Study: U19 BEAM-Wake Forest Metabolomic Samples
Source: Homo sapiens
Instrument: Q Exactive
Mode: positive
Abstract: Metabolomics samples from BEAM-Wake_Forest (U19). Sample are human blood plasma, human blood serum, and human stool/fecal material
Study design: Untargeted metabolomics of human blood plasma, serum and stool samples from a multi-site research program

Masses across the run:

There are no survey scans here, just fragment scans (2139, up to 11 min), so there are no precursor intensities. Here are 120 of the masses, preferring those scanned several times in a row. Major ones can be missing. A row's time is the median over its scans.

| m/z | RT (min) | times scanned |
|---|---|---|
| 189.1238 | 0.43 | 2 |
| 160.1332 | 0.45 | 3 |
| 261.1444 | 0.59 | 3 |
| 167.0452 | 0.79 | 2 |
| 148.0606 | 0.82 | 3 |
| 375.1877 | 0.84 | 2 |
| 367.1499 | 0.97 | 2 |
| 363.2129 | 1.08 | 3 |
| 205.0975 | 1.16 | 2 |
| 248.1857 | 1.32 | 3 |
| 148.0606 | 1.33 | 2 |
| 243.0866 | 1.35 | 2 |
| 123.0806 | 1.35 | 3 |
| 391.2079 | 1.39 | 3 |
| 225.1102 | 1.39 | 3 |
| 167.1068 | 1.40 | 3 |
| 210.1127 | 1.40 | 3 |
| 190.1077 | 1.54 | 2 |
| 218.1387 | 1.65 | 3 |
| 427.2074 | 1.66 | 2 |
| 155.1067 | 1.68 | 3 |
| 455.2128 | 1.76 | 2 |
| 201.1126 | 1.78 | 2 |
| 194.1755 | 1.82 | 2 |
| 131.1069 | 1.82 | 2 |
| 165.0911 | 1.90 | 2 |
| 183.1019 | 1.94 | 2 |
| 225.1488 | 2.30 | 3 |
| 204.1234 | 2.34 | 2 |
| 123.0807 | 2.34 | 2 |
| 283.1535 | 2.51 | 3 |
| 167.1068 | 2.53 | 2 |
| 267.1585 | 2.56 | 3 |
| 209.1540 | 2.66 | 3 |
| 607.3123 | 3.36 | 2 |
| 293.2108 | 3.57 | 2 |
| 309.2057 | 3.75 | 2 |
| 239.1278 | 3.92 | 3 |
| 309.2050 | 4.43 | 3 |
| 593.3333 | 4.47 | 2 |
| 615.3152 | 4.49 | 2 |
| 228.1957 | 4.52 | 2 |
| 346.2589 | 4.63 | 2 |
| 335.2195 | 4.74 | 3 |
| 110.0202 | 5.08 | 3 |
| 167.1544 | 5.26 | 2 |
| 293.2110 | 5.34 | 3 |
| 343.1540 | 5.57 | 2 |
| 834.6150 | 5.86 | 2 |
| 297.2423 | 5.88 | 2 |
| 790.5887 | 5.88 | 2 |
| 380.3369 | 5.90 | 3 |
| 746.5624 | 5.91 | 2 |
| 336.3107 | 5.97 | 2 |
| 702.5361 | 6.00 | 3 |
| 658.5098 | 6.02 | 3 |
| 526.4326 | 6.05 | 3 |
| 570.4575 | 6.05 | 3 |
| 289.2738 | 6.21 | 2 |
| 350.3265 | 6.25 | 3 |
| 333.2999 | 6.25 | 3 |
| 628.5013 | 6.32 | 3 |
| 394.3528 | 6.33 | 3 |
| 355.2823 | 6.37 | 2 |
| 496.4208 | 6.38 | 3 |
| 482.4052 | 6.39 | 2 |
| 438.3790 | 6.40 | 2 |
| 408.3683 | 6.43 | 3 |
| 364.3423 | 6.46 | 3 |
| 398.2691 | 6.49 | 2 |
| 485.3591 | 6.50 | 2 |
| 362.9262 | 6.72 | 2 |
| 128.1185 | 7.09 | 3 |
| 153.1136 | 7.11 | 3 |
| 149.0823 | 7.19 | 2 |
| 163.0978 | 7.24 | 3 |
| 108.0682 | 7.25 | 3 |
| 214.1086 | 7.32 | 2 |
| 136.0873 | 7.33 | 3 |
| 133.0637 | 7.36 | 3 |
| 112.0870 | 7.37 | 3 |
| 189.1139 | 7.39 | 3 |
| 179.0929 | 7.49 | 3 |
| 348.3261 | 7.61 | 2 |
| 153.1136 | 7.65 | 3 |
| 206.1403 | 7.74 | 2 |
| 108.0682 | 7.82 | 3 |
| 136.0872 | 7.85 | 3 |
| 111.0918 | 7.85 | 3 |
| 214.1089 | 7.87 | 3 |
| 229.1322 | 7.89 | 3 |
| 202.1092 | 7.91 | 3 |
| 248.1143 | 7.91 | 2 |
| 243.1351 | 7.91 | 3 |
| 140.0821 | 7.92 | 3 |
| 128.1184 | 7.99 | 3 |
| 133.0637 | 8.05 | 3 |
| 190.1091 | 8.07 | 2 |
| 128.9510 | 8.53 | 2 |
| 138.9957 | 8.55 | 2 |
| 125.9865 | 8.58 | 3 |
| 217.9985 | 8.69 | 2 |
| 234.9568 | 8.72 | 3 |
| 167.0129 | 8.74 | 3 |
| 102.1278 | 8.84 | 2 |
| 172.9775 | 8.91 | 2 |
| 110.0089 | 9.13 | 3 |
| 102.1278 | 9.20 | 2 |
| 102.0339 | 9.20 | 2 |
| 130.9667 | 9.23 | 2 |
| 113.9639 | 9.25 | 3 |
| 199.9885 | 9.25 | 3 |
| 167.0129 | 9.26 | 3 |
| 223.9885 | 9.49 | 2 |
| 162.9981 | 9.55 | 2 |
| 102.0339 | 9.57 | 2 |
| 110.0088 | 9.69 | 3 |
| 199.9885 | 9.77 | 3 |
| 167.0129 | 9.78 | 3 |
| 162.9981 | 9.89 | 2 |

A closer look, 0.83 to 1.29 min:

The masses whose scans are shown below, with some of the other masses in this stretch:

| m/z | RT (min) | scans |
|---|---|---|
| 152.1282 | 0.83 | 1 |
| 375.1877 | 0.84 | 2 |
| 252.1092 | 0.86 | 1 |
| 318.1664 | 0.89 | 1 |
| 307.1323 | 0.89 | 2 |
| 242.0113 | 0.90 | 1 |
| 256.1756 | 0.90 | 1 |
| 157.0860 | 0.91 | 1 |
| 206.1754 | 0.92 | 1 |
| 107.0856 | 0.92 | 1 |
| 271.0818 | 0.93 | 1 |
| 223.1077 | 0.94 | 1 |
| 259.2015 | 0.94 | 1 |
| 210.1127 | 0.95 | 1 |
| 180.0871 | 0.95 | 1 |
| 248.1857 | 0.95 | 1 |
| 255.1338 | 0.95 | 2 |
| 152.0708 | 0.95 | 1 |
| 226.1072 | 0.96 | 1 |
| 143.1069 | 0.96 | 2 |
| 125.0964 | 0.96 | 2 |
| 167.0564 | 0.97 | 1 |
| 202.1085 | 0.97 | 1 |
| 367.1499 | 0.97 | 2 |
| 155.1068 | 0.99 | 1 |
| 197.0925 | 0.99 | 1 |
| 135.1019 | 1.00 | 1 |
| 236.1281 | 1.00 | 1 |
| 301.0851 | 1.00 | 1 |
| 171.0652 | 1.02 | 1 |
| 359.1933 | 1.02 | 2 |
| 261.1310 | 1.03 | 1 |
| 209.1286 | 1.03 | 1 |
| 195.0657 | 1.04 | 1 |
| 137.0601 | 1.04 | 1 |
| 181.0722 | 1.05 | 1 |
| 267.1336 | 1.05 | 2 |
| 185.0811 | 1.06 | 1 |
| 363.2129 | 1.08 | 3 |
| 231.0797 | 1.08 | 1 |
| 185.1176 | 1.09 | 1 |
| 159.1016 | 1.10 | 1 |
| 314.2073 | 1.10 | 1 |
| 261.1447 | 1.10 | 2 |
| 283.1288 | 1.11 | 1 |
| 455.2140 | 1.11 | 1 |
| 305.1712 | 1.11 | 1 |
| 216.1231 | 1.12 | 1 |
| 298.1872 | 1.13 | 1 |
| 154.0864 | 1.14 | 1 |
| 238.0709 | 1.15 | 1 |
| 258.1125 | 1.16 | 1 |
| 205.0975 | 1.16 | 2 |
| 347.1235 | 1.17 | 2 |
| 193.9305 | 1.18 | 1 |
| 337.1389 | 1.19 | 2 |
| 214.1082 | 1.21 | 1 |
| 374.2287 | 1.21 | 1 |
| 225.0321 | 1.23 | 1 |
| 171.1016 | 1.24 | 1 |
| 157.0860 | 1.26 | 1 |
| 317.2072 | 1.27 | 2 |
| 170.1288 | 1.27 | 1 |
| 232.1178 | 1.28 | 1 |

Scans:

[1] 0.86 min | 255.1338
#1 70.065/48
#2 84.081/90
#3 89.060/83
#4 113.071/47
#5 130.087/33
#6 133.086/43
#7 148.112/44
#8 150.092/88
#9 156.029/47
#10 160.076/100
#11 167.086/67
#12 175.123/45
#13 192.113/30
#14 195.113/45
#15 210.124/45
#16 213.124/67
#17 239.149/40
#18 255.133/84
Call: Ion C12H19N2O4+, likely [M+H]+ of C12H18N2O4; structure open. Likely class: Carboxylic acids and derivatives.
Ranked candidates for C12H18N2O4 [M+H]+: Pyridosine, Cc1cc(=O)c(O)cn1CCCCC(N)C(=O)O, p=0.21 | 2-acetamido-6-(5-oxo-2H-pyrrol-1-yl)hexanoic acid, CC(=O)NC(CCCCN1CC=CC1=O)C(=O)O, p=0.05 | Furosine, NC(CCCCNCC(=O)c1ccco1)C(=O)O, p=0.05 | pyrraline, NC(CCCCn1c(C=O)ccc1CO)C(=O)O, p=0.04 | CC(=O)NC(CCCNCc1ccco1)C(=O)O (in silico), p=0.03 | other, p=0.62
Annotated peaks: 70.065 = C4H8N+ | 84.081 = C5H10N+ | 89.060 = C4H9O2+ | 113.071 = C5H9N2O+ | 130.087 = C6H12NO2+ | 133.086 = C6H13O3+ | 148.112 = C10H14N+ | 150.092 = C9H12NO+ | 156.029 = C6H6NO4+ (C6H13N lost) | 160.076 = C10H10NO+ | 175.123 = C11H15N2+ (CH4O4 lost) | 195.113 = C10H15N2O2+ (C2H4O2 lost) | 213.124 = C10H17N2O3+ (C2H2O lost) | 255.133 = precursor

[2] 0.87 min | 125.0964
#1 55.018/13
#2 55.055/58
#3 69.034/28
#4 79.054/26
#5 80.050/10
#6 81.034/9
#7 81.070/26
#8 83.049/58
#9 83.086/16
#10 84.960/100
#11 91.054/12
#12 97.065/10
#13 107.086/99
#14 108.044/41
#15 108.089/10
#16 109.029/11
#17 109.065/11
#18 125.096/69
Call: Ion C8H13O+, likely [M+H]+ of C8H12O; structure open.
Annotated peaks: 55.018 = C3H3O+ (C5H10 lost) | 55.055 = C4H7+ (C4H6O lost) | 69.034 = C4H5O+ (C4H8 lost) | 79.054 = C6H7+ (C2H6O lost) | 81.034 = C5H5O+ (C3H8 lost) | 81.070 = C6H9+ (C2H4O lost) | 83.049 = C5H7O+ (C3H6 lost) | 83.086 = C6H11+ (C2H2O lost) | 91.054 = C7H7+ | 97.065 = C6H9O+ (C2H4 lost) | 107.086 = C8H11+ (H2O lost) | 109.065 = C7H9O+ (CH4 lost) | 125.096 = precursor

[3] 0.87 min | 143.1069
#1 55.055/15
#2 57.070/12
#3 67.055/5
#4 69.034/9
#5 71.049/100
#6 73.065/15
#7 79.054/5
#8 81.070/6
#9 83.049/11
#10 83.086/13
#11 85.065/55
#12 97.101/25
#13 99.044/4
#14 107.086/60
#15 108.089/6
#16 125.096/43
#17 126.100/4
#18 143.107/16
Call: Ion formula C8H15O2+; adduct and structure open.
Annotated peaks: 55.055 = C4H7+ (C4H8O2 lost) | 57.070 = C4H9+ (C4H6O2 lost) | 67.055 = C5H7+ (C3H8O2 lost) | 69.034 = C4H5O+ (C4H10O lost) | 71.049 = C4H7O+ (C4H8O lost) | 73.065 = C4H9O+ (C4H6O lost) | 79.054 = C6H7+ | 81.070 = C6H9+ (C2H6O2 lost) | 83.049 = C5H7O+ (C3H8O lost) | 83.086 = C6H11+ (C2H4O2 lost) | 85.065 = C5H9O+ (C3H6O lost) | 97.101 = C7H13+ (CH2O2 lost) | 99.044 = C5H7O2+ (C3H8 lost) | 107.086 = C8H11+ (2 H2O lost) | 125.096 = C8H13O+ (H2O lost) | 143.107 = precursor

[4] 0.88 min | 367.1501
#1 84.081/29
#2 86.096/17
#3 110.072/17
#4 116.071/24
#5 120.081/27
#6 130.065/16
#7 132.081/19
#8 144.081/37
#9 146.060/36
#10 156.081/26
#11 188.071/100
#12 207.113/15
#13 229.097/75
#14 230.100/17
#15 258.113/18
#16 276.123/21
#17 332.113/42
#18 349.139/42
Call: [M+H]+ of C17H22N2O7; probably 1-beta-D-Glucopyranosyl-L-tryptophan, NC(Cc1cn(C2OC(CO)C(O)C(O)C2O)c2ccccc12)C(=O)O or a near isomer.
Annotated peaks: 84.081 = C5H10N+ | 86.096 = C5H12N+ | 116.071 = C5H10NO2+ | 120.081 = C8H10N+ | 130.065 = C9H8N+ | 132.081 = C9H10N+ | 144.081 = C10H10N+ | 146.060 = C9H8NO+ | 156.081 = C11H10N+ | 188.071 = C11H10NO2+ | 207.113 = C11H15N2O2+ | 229.097 = C13H13N2O2+ | 258.113 = C15H16NO3+ | 276.123 = C15H18NO4+ (C2H5NO3 lost) | 332.113 = C17H18NO6+ (H2O + NH3 lost) | 349.139 = C17H21N2O6+ (H2O lost)

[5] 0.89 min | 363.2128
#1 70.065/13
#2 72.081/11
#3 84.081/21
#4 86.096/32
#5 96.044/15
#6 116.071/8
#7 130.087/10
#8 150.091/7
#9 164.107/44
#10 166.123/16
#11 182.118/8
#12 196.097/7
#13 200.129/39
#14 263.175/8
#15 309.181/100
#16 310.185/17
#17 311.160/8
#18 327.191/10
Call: Ion C16H31N2O7+, likely [M+H]+ of C16H30N2O7; structure open.
Annotated peaks: 70.065 = C4H8N+ | 72.081 = C4H10N+ | 84.081 = C5H10N+ | 86.096 = C5H12N+ | 96.044 = C5H6NO+ | 116.071 = C5H10NO2+ | 130.087 = C6H12NO2+ | 150.091 = C9H12NO+ | 164.107 = C10H14NO+ | 166.123 = C10H16NO+ | 182.118 = C10H16NO2+ | 196.097 = C10H14NO3+ | 200.129 = C10H18NO3+ | 263.175 = C15H23N2O2+ | 309.181 = C16H25N2O4+ (3 H2O lost) | 311.160 = C15H23N2O5+ | 327.191 = C16H27N2O5+ (2 H2O lost)

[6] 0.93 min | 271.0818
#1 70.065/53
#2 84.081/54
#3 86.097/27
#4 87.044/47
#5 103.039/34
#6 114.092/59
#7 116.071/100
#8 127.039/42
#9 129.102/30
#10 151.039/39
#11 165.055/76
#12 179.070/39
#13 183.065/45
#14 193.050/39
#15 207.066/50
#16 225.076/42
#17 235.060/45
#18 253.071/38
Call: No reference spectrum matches. No formula scored well. Losses from the precursor: H2O to 253.071, 2 H2O to 235.060, CH2O2 to 225.076, CH2O2 + H2O to 207.066. Low-mass fragments fit 127.039 C6H7O3+, 116.071 C5H10NO2+, 103.039 C4H7O3+, 87.044 C4H7O2+, 84.081 C5H10N+, 70.065 C4H8N+. Possible markers: 84.081 (lysine or pipecolate immonium), 70.065 (proline immonium).

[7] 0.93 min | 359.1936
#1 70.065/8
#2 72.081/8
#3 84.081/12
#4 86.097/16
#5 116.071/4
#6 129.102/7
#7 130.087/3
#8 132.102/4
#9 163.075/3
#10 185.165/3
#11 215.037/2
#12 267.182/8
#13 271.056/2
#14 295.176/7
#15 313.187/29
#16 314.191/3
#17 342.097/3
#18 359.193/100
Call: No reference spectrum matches. Ranked ion formulas (unconfirmed): C15H27N4O6+, score 0.19. Low-mass fragments fit 132.102 C6H14NO2+, 130.087 C6H12NO2+, 129.102 C6H13N2O+, 116.071 C5H10NO2+, 86.097 C5H12N+, 84.081 C5H10N+, 72.081 C4H10N+, 70.065 C4H8N+. Possible markers: 86.097 (leucine or isoleucine immonium), 84.081 (lysine or pipecolate immonium), 70.065 (proline immonium).

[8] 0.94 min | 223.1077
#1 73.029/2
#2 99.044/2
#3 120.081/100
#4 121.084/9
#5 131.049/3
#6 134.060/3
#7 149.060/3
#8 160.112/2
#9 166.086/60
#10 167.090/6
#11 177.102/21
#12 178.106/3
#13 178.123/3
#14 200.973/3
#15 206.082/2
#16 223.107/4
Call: C11H14N2O3, seen as [M+H]+. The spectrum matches Glycyl-L-phenylalanine, NCC(=O)NC(Cc1ccccc1)C(=O)O (MSI level 2).
Annotated peaks: 120.081 = C8H10N+ phenylalanine immonium | 131.049 = C9H7O+ (C2H8N2O2 lost) | 149.060 = C9H9O2+ (C2H6N2O lost) | 166.086 = C9H12NO2+ (C2H3NO lost) | 177.102 = C10H13N2O+ (CH2O2 lost) | 223.107 = precursor

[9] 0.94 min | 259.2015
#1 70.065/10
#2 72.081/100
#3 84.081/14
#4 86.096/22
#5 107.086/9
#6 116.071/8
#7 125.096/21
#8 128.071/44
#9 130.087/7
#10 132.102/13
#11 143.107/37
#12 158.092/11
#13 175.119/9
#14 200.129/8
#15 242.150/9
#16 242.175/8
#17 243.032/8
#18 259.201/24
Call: Ion C13H27N2O3+, likely [M+H]+ of C13H26N2O3; structure open.
Ranked candidates for C13H26N2O3 [M+H]+: NCCCCNC(=O)CCCCCCCC(=O)O (in silico), p=0.15 | other, p=0.85
Annotated peaks: 70.065 = C4H8N+ | 72.081 = C4H10N+ | 84.081 = C5H10N+ | 86.096 = C5H12N+ | 107.086 = C8H11+ | 116.071 = C5H10NO2+ | 125.096 = C8H13O+ | 128.071 = C6H10NO2+ | 130.087 = C6H12NO2+ | 132.102 = C6H14NO2+ | 143.107 = C8H15O2+ | 200.129 = C10H18NO3+ (C3H9N lost) | 242.175 = C13H24NO3+ (NH3 lost) | 259.201 = precursor

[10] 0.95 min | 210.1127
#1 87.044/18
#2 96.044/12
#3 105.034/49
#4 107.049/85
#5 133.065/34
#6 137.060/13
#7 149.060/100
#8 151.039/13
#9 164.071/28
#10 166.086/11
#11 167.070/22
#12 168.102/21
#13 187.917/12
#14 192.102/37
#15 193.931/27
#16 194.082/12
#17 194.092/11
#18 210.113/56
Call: Ion formula C11H16NO3+; adduct and structure open.
Annotated peaks: 87.044 = C4H7O2+ | 96.044 = C5H6NO+ | 105.034 = C7H5O+ | 107.049 = C7H7O+ | 133.065 = C9H9O+ (C2H7NO2 lost) | 137.060 = C8H9O2+ (C3H7NO lost) | 149.060 = C9H9O2+ (C2H7NO lost) | 151.039 = C8H7O3+ (C3H9N lost) | 164.071 = C9H10NO2+ (C2H6O lost) | 166.086 = C9H12NO2+ (C2H4O lost) | 167.070 = C9H11O3+ (C2H5N lost) | 168.102 = C9H14NO2+ (C2H2O lost) | 192.102 = C11H14NO2+ (H2O lost) | 194.082 = C10H12NO3+ (CH4 lost) | 210.113 = precursor

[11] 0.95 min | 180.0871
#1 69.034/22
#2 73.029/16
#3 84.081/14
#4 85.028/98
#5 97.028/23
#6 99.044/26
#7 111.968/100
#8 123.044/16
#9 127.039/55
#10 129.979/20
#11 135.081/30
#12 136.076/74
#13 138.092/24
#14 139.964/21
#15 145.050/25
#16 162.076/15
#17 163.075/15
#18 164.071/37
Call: Ion C6H14NO5+, likely [M+NH4]+ of C6H10O5; structure open.

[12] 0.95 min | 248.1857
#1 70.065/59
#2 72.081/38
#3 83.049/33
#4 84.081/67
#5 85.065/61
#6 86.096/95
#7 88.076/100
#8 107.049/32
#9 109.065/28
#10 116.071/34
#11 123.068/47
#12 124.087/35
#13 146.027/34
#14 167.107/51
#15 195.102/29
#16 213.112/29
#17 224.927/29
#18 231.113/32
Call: Ion C12H26NO4+, likely [M+H]+ of C12H25NO4; structure open.
Annotated peaks: 70.065 = C4H8N+ | 72.081 = C4H10N+ | 83.049 = C5H7O+ | 84.081 = C5H10N+ | 85.065 = C5H9O+ | 86.096 = C5H12N+ | 88.076 = C4H10NO+ | 107.049 = C7H7O+ | 109.065 = C7H9O+ | 116.071 = C5H10NO2+ | 123.068 = C7H9NO+• | 167.107 = C10H15O2+

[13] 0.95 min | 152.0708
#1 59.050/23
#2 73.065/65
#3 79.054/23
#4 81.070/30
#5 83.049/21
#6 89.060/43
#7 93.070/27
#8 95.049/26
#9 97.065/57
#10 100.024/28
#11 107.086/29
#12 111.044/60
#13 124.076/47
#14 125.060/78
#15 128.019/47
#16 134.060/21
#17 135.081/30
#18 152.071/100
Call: Ion formula C8H10NO2+; adduct and structure open. Possibly formed in the source.
Annotated peaks: 59.050 = C3H7O+ (C5H3NO lost) | 79.054 = C6H7+ (C2H3NO2 lost) | 81.070 = C6H9+ (C2HNO2 lost) | 83.049 = C5H7O+ (C3H3NO lost) | 93.070 = C7H9+ (CHNO2 lost) | 95.049 = C6H7O+ (C2H3NO lost) | 97.065 = C6H9O+ (C2HNO lost) | 111.044 = C6H7O2+ (C2H3N lost) | 124.076 = C7H10NO+ (CO lost) | 125.060 = C7H9O2+ (HCN lost) | 134.060 = C8H8NO+ (H2O lost) | 152.071 = precursor

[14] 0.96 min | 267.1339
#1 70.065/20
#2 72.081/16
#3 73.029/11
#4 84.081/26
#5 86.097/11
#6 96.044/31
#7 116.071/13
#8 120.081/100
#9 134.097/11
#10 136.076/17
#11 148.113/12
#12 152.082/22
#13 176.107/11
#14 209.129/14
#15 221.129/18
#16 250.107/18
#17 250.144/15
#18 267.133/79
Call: Ion C13H19N2O4+, likely [M+H]+ of C13H18N2O4; structure open.
Annotated peaks: 70.065 = C4H8N+ | 72.081 = C4H10N+ | 73.029 = C3H5O2+ | 84.081 = C5H10N+ | 86.097 = C5H12N+ | 96.044 = C5H6NO+ | 116.071 = C5H10NO2+ | 120.081 = C8H10N+ | 134.097 = C9H12N+ | 136.076 = C8H10NO+ | 148.113 = C10H14N+ | 176.107 = C11H14NO+ (C2H5NO3 lost) | 209.129 = C11H17N2O2+ (C2H2O2 lost) | 221.129 = C12H17N2O2+ (CH2O2 lost) | 250.107 = C13H16NO4+ (NH3 lost) | 267.133 = precursor

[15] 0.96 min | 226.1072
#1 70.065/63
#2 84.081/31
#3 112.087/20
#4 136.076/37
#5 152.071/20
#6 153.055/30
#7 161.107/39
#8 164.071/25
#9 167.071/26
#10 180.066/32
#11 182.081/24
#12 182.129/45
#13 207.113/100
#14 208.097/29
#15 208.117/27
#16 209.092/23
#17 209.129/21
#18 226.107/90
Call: Tentative composition C11H16NO4+.
Annotated peaks: 152.071 = C8H10NO2+ (C3H6O2 lost) | 153.055 = C8H9O3+ (C3H7NO lost) | 164.071 = C9H10NO2+ (C2H6O2 lost) | 167.071 = C9H11O3+ (C2H5NO lost) | 180.066 = C9H10NO3+ (C2H6O lost) | 182.081 = C9H12NO3+ (C2H4O lost) | 208.097 = C11H14NO3+ (H2O lost) | 226.107 = precursor

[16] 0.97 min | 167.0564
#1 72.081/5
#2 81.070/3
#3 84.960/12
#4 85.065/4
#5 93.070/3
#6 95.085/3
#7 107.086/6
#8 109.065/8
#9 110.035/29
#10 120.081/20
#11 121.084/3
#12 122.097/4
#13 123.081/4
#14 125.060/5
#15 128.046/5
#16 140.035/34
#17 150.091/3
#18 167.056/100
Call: Tentative composition C6H7N4O2+.

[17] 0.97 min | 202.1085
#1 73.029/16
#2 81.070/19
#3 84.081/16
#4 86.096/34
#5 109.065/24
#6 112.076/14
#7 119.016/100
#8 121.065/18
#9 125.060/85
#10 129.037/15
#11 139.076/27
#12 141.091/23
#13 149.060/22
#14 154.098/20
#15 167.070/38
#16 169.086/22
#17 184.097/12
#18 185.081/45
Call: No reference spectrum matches. No formula scored well. Losses from the precursor: NH3 to 185.081, H2O to 184.097, H2O + NH3 to 167.070. Low-mass fragments fit 141.091 C8H13O2+, 139.076 C8H11O2+, 125.060 C7H9O2+, 112.076 C6H10NO+, 109.065 C7H9O+, 86.096 C5H12N+, 84.081 C5H10N+, 81.070 C6H9+, 73.029 C3H5O2+. Possible markers: 86.096 (leucine or isoleucine immonium), 84.081 (lysine or pipecolate immonium).

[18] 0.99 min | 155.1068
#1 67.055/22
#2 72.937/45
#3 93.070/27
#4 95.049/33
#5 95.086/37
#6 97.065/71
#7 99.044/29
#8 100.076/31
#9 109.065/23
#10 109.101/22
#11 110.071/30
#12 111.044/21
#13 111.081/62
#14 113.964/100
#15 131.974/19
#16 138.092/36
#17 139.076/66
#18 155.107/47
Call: Ion C9H15O2+, likely [M+H]+ of C9H14O2; structure open.
Ranked candidates for C9H14O2 [M+H]+: 4-methyloct-3-ene-2,7-dione, CC(=O)C=C(C)CCC(C)=O, p=0.06 | 3-methyloct-3-ene-2,7-dione, CC(=O)CCC=C(C)C(C)=O, p=0.06 | other, p=0.88
Annotated peaks: 67.055 = C5H7+ (C4H8O2 lost) | 93.070 = C7H9+ (C2H6O2 lost) | 95.049 = C6H7O+ (C3H8O lost) | 95.086 = C7H11+ (C2H4O2 lost) | 97.065 = C6H9O+ (C3H6O lost) | 99.044 = C5H7O2+ (C4H8 lost) | 109.065 = C7H9O+ (C2H6O lost) | 109.101 = C8H13+ (CH2O2 lost) | 111.044 = C6H7O2+ (C3H8 lost) | 111.081 = C7H11O+ (C2H4O lost) | 139.076 = C8H11O2+ (CH4 lost) | 155.107 = precursor

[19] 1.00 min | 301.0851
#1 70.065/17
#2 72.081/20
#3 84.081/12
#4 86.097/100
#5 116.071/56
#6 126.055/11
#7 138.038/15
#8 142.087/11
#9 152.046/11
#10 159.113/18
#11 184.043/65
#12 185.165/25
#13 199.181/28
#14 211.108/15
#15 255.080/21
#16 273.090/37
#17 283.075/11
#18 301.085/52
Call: Ion C12H17N2O5S+, likely [M+H]+ of C12H16N2O5S; structure open.
Annotated peaks: 70.065 = C4H8N+ | 72.081 = C4H10N+ | 84.081 = C5H10N+ | 86.097 = C5H12N+ | 116.071 = C5H10NO2+ | 126.055 = C6H8NO2+ | 138.038 = C7H8NS+ | 142.087 = C7H12NO2+ | 184.043 = C8H10NO2S+ | 211.108 = C10H15N2O3+ (C2H2O2S lost) | 255.080 = C11H15N2O3S+ (CH2O2 lost) | 273.090 = C11H17N2O4S+ (CO lost) | 283.075 = C12H15N2O4S+ (H2O lost) | 301.085 = precursor

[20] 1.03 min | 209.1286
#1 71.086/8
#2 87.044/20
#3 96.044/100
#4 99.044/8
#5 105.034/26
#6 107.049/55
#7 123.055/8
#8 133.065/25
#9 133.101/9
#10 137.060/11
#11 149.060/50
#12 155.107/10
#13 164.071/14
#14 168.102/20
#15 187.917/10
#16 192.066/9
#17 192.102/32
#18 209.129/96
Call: Ion formula C11H17N2O2+; adduct and structure open. Possibly formed in the source.
Annotated peaks: 71.086 = C5H11+ | 87.044 = C4H7O2+ | 96.044 = C5H6NO+ | 99.044 = C5H7O2+ | 105.034 = C7H5O+ | 107.049 = C7H7O+ | 123.055 = C6H7N2O+ (C5H10O lost) | 133.065 = C9H9O+ (C2H8N2O lost) | 133.101 = C10H13+ (CH4N2O2 lost) | 137.060 = C8H9O2+ (C3H8N2 lost) | 149.060 = C9H9O2+ (C2H8N2 lost) | 155.107 = C9H15O2+ (C2H2N2 lost) | 164.071 = C9H10NO2+ (C2H7N lost) | 168.102 = C9H14NO2+ (C2H3N lost) | 192.102 = C11H14NO2+ (NH3 lost) | 209.129 = precursor

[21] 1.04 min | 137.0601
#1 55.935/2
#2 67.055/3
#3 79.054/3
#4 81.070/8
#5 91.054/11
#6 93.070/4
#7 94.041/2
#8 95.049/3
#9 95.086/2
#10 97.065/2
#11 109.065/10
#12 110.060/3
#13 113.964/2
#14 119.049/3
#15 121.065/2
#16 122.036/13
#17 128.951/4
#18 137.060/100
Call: Ion formula C8H9O2+; adduct and structure open. Possibly formed in the source.
Annotated peaks: 67.055 = C5H7+ (C3H2O2 lost) | 79.054 = C6H7+ (C2H2O2 lost) | 81.070 = C6H9+ (C2O2 lost) | 91.054 = C7H7+ (CH2O2 lost) | 93.070 = C7H9+ (CO2 lost) | 94.041 = C6H6O+• | 95.049 = C6H7O+ (C2H2O lost) | 109.065 = C7H9O+ (CO lost) | 119.049 = C8H7O+ (H2O lost) | 122.036 = C7H6O2+• | 137.060 = precursor

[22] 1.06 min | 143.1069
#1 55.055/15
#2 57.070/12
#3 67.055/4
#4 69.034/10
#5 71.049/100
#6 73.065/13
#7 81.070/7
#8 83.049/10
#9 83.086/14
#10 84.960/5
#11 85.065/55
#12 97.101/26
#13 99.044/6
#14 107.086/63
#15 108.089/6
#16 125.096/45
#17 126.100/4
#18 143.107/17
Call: Ion formula C8H15O2+; adduct and structure open.
Annotated peaks: 55.055 = C4H7+ (C4H8O2 lost) | 57.070 = C4H9+ (C4H6O2 lost) | 67.055 = C5H7+ (C3H8O2 lost) | 69.034 = C4H5O+ (C4H10O lost) | 71.049 = C4H7O+ (C4H8O lost) | 73.065 = C4H9O+ (C4H6O lost) | 81.070 = C6H9+ (C2H6O2 lost) | 83.049 = C5H7O+ (C3H8O lost) | 83.086 = C6H11+ (C2H4O2 lost) | 85.065 = C5H9O+ (C3H6O lost) | 97.101 = C7H13+ (CH2O2 lost) | 99.044 = C5H7O2+ (C3H8 lost) | 107.086 = C8H11+ (2 H2O lost) | 125.096 = C8H13O+ (H2O lost) | 143.107 = precursor

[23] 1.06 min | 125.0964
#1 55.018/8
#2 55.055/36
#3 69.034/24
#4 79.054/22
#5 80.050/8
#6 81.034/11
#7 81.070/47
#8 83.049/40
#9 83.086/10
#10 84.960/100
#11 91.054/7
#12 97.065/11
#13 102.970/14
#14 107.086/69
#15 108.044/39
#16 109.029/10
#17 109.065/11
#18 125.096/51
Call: Ion C8H13O+, likely [M+H]+ of C8H12O; structure open.
Ranked candidates for C8H12O [M+H]+: 3,5-Dimethyl-2-cyclohexen-1-one, CC1=CC(=O)CC(C)C1, p=0.04 | 3,4-dimethylcyclohex-2-en-1-one, CC1=CC(=O)CCC1C, p=0.04 | 2,5-dimethylcyclohex-2-en-1-one, CC1=CCC(C)CC1=O, p=0.04 | other, p=0.88
Annotated peaks: 55.018 = C3H3O+ (C5H10 lost) | 55.055 = C4H7+ (C4H6O lost) | 69.034 = C4H5O+ (C4H8 lost) | 79.054 = C6H7+ (C2H6O lost) | 81.034 = C5H5O+ (C3H8 lost) | 81.070 = C6H9+ (C2H4O lost) | 83.049 = C5H7O+ (C3H6 lost) | 83.086 = C6H11+ (C2H2O lost) | 91.054 = C7H7+ | 97.065 = C6H9O+ (C2H4 lost) | 107.086 = C8H11+ (H2O lost) | 109.065 = C7H9O+ (CH4 lost) | 125.096 = precursor

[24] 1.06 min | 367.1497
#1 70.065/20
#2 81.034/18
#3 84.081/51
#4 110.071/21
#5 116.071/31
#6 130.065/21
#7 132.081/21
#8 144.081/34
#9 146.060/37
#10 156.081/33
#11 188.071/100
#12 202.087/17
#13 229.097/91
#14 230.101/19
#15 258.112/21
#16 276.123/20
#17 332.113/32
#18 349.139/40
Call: Tentatively 1-beta-D-Glucopyranosyl-L-tryptophan, NC(Cc1cn(C2OC(CO)C(O)C(O)C2O)c2ccccc12)C(=O)O or a related isomer (C17H22N2O7, [M+H]+).
Ranked candidates for C17H22N2O7 [M+H]+: 1-beta-D-Glucopyranosyl-L-tryptophan, NC(Cc1cn(C2OC(CO)C(O)C(O)C2O)c2ccccc12)C(=O)O, p=0.36 | Tryptophan 2-C-mannoside, NC(Cc1c(C2OC(CO)C(O)C(O)C2O)[nH]c2ccccc12)C(=O)O, p=0.06 | other, p=0.58
Annotated peaks: 70.065 = C4H8N+ | 81.034 = C5H5O+ | 84.081 = C5H10N+ | 116.071 = C5H10NO2+ | 130.065 = C9H8N+ | 132.081 = C9H10N+ | 144.081 = C10H10N+ | 146.060 = C9H8NO+ | 156.081 = C11H10N+ | 188.071 = C11H10NO2+ | 202.087 = C12H12NO2+ | 229.097 = C13H13N2O2+ | 258.112 = C15H16NO3+ | 276.123 = C15H18NO4+ (C2H5NO3 lost) | 332.113 = C17H18NO6+ (H2O + NH3 lost) | 349.139 = C17H21N2O6+ (H2O lost)

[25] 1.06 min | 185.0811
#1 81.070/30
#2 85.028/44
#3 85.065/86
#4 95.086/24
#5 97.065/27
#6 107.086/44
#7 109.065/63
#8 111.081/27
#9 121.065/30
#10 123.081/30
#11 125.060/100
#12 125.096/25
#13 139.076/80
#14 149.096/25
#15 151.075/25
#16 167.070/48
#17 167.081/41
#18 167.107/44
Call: Ion C9H13O4+, likely [M+H]+ of C9H12O4; structure open.
Annotated peaks: 81.070 = C6H9+ | 85.028 = C4H5O2+ | 85.065 = C5H9O+ | 95.086 = C7H11+ (C2H2O4 lost) | 97.065 = C6H9O+ (C3H4O3 lost) | 107.086 = C8H11+ (CH2O4 lost) | 109.065 = C7H9O+ (C2H4O3 lost) | 111.081 = C7H11O+ (C2H2O3 lost) | 121.065 = C8H9O+ (CH2O2 + H2O lost) | 123.081 = C8H11O+ (CH2O3 lost) | 125.060 = C7H9O2+ (C2H4O2 lost) | 139.076 = C8H11O2+ (CH2O2 lost) | 167.070 = C9H11O3+ (H2O lost)

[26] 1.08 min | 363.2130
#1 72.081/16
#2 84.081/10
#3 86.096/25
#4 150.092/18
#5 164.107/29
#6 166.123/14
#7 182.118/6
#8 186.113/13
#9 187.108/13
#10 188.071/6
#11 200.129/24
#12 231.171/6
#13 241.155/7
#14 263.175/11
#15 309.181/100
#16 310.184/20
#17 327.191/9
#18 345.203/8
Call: Ion C16H31N2O7+, likely [M+H]+ of C16H30N2O7; structure open.
Annotated peaks: 72.081 = C4H10N+ | 84.081 = C5H10N+ | 86.096 = C5H12N+ | 150.092 = C9H12NO+ | 164.107 = C10H14NO+ | 166.123 = C10H16NO+ | 182.118 = C10H16NO2+ | 186.113 = C9H16NO3+ | 187.108 = C8H15N2O3+ | 188.071 = C11H10NO2+ | 200.129 = C10H18NO3+ | 231.171 = C11H23N2O3+ | 241.155 = C12H21N2O3+ | 263.175 = C15H23N2O2+ | 309.181 = C16H25N2O4+ (3 H2O lost) | 327.191 = C16H27N2O5+ (2 H2O lost) | 345.203 = C16H29N2O6+ (H2O lost)

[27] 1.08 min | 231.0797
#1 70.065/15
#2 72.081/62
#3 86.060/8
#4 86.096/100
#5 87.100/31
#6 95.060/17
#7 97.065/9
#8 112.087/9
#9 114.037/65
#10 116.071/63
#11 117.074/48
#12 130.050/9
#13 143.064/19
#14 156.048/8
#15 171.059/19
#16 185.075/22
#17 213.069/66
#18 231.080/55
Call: Tentative composition C9H15N2O3S+.
Annotated peaks: 70.065 = C4H8N+ | 72.081 = C4H10N+ | 86.060 = C4H8NO+ | 86.096 = C5H12N+ | 95.060 = C5H7N2+ | 97.065 = C6H9O+ | 114.037 = C5H8NS+ | 116.071 = C5H10NO2+ | 117.074 = C6H13S+ | 130.050 = C5H8NO3+ | 143.064 = C6H11N2S+ (C3H4O3 lost) | 156.048 = C7H10NOS+ (C2H5NO2 lost) | 171.059 = C7H11N2OS+ (C2H4O2 lost) | 185.075 = C8H13N2OS+ (CH2O2 lost) | 213.069 = C9H13N2O2S+ (H2O lost) | 231.080 = precursor

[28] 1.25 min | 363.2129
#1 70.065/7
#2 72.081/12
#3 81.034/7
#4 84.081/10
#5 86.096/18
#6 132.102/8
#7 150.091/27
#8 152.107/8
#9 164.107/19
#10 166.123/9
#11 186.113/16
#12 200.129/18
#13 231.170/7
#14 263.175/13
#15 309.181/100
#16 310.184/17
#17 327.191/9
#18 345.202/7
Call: Ion C16H31N2O7+, likely [M+H]+ of C16H30N2O7; structure open.
Annotated peaks: 70.065 = C4H8N+ | 72.081 = C4H10N+ | 81.034 = C5H5O+ | 84.081 = C5H10N+ | 86.096 = C5H12N+ | 132.102 = C6H14NO2+ | 150.091 = C9H12NO+ | 152.107 = C9H14NO+ | 164.107 = C10H14NO+ | 166.123 = C10H16NO+ | 186.113 = C9H16NO3+ | 200.129 = C10H18NO3+ | 231.170 = C11H23N2O3+ | 263.175 = C15H23N2O2+ | 309.181 = C16H25N2O4+ (3 H2O lost) | 327.191 = C16H27N2O5+ (2 H2O lost) | 345.202 = C16H29N2O6+ (H2O lost)

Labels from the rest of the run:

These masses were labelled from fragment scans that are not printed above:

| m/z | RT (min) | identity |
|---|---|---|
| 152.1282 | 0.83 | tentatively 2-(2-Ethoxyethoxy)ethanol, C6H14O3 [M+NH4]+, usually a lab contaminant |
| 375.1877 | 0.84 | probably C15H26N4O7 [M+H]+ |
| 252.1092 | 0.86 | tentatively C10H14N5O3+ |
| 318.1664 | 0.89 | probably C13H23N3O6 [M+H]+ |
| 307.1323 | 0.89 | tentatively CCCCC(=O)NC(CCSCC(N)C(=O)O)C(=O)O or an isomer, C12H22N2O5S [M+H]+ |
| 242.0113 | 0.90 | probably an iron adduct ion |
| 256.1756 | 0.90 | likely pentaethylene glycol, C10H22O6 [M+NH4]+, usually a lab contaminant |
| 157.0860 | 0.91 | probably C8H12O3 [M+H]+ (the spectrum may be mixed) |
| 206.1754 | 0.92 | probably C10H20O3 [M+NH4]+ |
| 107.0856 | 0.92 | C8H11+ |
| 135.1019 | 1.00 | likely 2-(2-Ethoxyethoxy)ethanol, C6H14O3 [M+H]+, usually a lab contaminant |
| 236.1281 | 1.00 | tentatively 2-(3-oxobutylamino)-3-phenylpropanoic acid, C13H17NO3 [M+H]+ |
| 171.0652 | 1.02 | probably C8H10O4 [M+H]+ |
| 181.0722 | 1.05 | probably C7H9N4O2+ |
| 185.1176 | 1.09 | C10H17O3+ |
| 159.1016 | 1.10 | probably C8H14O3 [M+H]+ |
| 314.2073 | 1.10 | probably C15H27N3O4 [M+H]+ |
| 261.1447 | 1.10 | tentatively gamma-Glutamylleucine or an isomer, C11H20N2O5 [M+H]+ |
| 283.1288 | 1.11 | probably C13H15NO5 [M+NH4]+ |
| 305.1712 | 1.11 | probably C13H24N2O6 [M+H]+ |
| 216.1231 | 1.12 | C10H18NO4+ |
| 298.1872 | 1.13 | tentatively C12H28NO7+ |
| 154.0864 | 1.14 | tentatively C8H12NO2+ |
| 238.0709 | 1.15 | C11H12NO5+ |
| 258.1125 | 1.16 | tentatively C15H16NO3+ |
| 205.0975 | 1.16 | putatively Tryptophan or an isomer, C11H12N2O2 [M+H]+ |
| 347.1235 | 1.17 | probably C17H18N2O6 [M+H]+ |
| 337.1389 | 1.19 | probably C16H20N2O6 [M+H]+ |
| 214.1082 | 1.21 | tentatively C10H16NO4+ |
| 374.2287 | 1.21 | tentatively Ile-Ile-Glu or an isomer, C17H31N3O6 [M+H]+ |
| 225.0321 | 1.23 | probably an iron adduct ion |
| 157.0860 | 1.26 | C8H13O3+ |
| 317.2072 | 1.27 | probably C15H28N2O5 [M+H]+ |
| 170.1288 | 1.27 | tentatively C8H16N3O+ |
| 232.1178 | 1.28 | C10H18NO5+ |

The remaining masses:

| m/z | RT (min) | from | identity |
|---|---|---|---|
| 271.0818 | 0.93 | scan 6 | no label |
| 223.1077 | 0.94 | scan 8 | putatively Glycyl-L-phenylalanine, C11H14N2O3 [M+H]+ |
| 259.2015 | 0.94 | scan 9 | probably C13H26N2O3 [M+H]+ |
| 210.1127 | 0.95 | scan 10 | C11H16NO3+ |
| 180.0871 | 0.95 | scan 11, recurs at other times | probably C6H10O5 [M+NH4]+ (perhaps background, or a peak's tail) |
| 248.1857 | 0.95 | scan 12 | probably C12H25NO4 [M+H]+ |
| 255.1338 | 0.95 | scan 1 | probably C12H18N2O4 [M+H]+ |
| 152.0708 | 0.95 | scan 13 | C8H10NO2+ |
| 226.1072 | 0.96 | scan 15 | tentatively C11H16NO4+ |
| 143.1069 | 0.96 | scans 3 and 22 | C8H15O2+ |
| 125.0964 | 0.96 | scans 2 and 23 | probably C8H12O [M+H]+ |
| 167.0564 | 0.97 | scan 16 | tentatively C6H7N4O2+ |
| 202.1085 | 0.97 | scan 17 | no label |
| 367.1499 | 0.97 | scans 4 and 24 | likely 1-beta-D-Glucopyranosyl-L-tryptophan or an isomer, C17H22N2O7 [M+H]+ |
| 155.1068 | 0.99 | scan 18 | probably C9H14O2 [M+H]+ |
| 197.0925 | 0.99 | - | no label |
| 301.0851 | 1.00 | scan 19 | probably C12H16N2O5S [M+H]+ |
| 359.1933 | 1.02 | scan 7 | no label |
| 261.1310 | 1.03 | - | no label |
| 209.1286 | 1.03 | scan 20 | C11H17N2O2+ |
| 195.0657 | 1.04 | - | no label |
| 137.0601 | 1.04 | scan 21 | C8H9O2+ |
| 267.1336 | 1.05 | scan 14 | probably C13H18N2O4 [M+H]+ |
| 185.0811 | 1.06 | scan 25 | probably C9H12O4 [M+H]+ |
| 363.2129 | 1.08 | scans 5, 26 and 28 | probably C16H30N2O7 [M+H]+ |
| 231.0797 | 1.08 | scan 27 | tentatively C9H15N2O3S+ |
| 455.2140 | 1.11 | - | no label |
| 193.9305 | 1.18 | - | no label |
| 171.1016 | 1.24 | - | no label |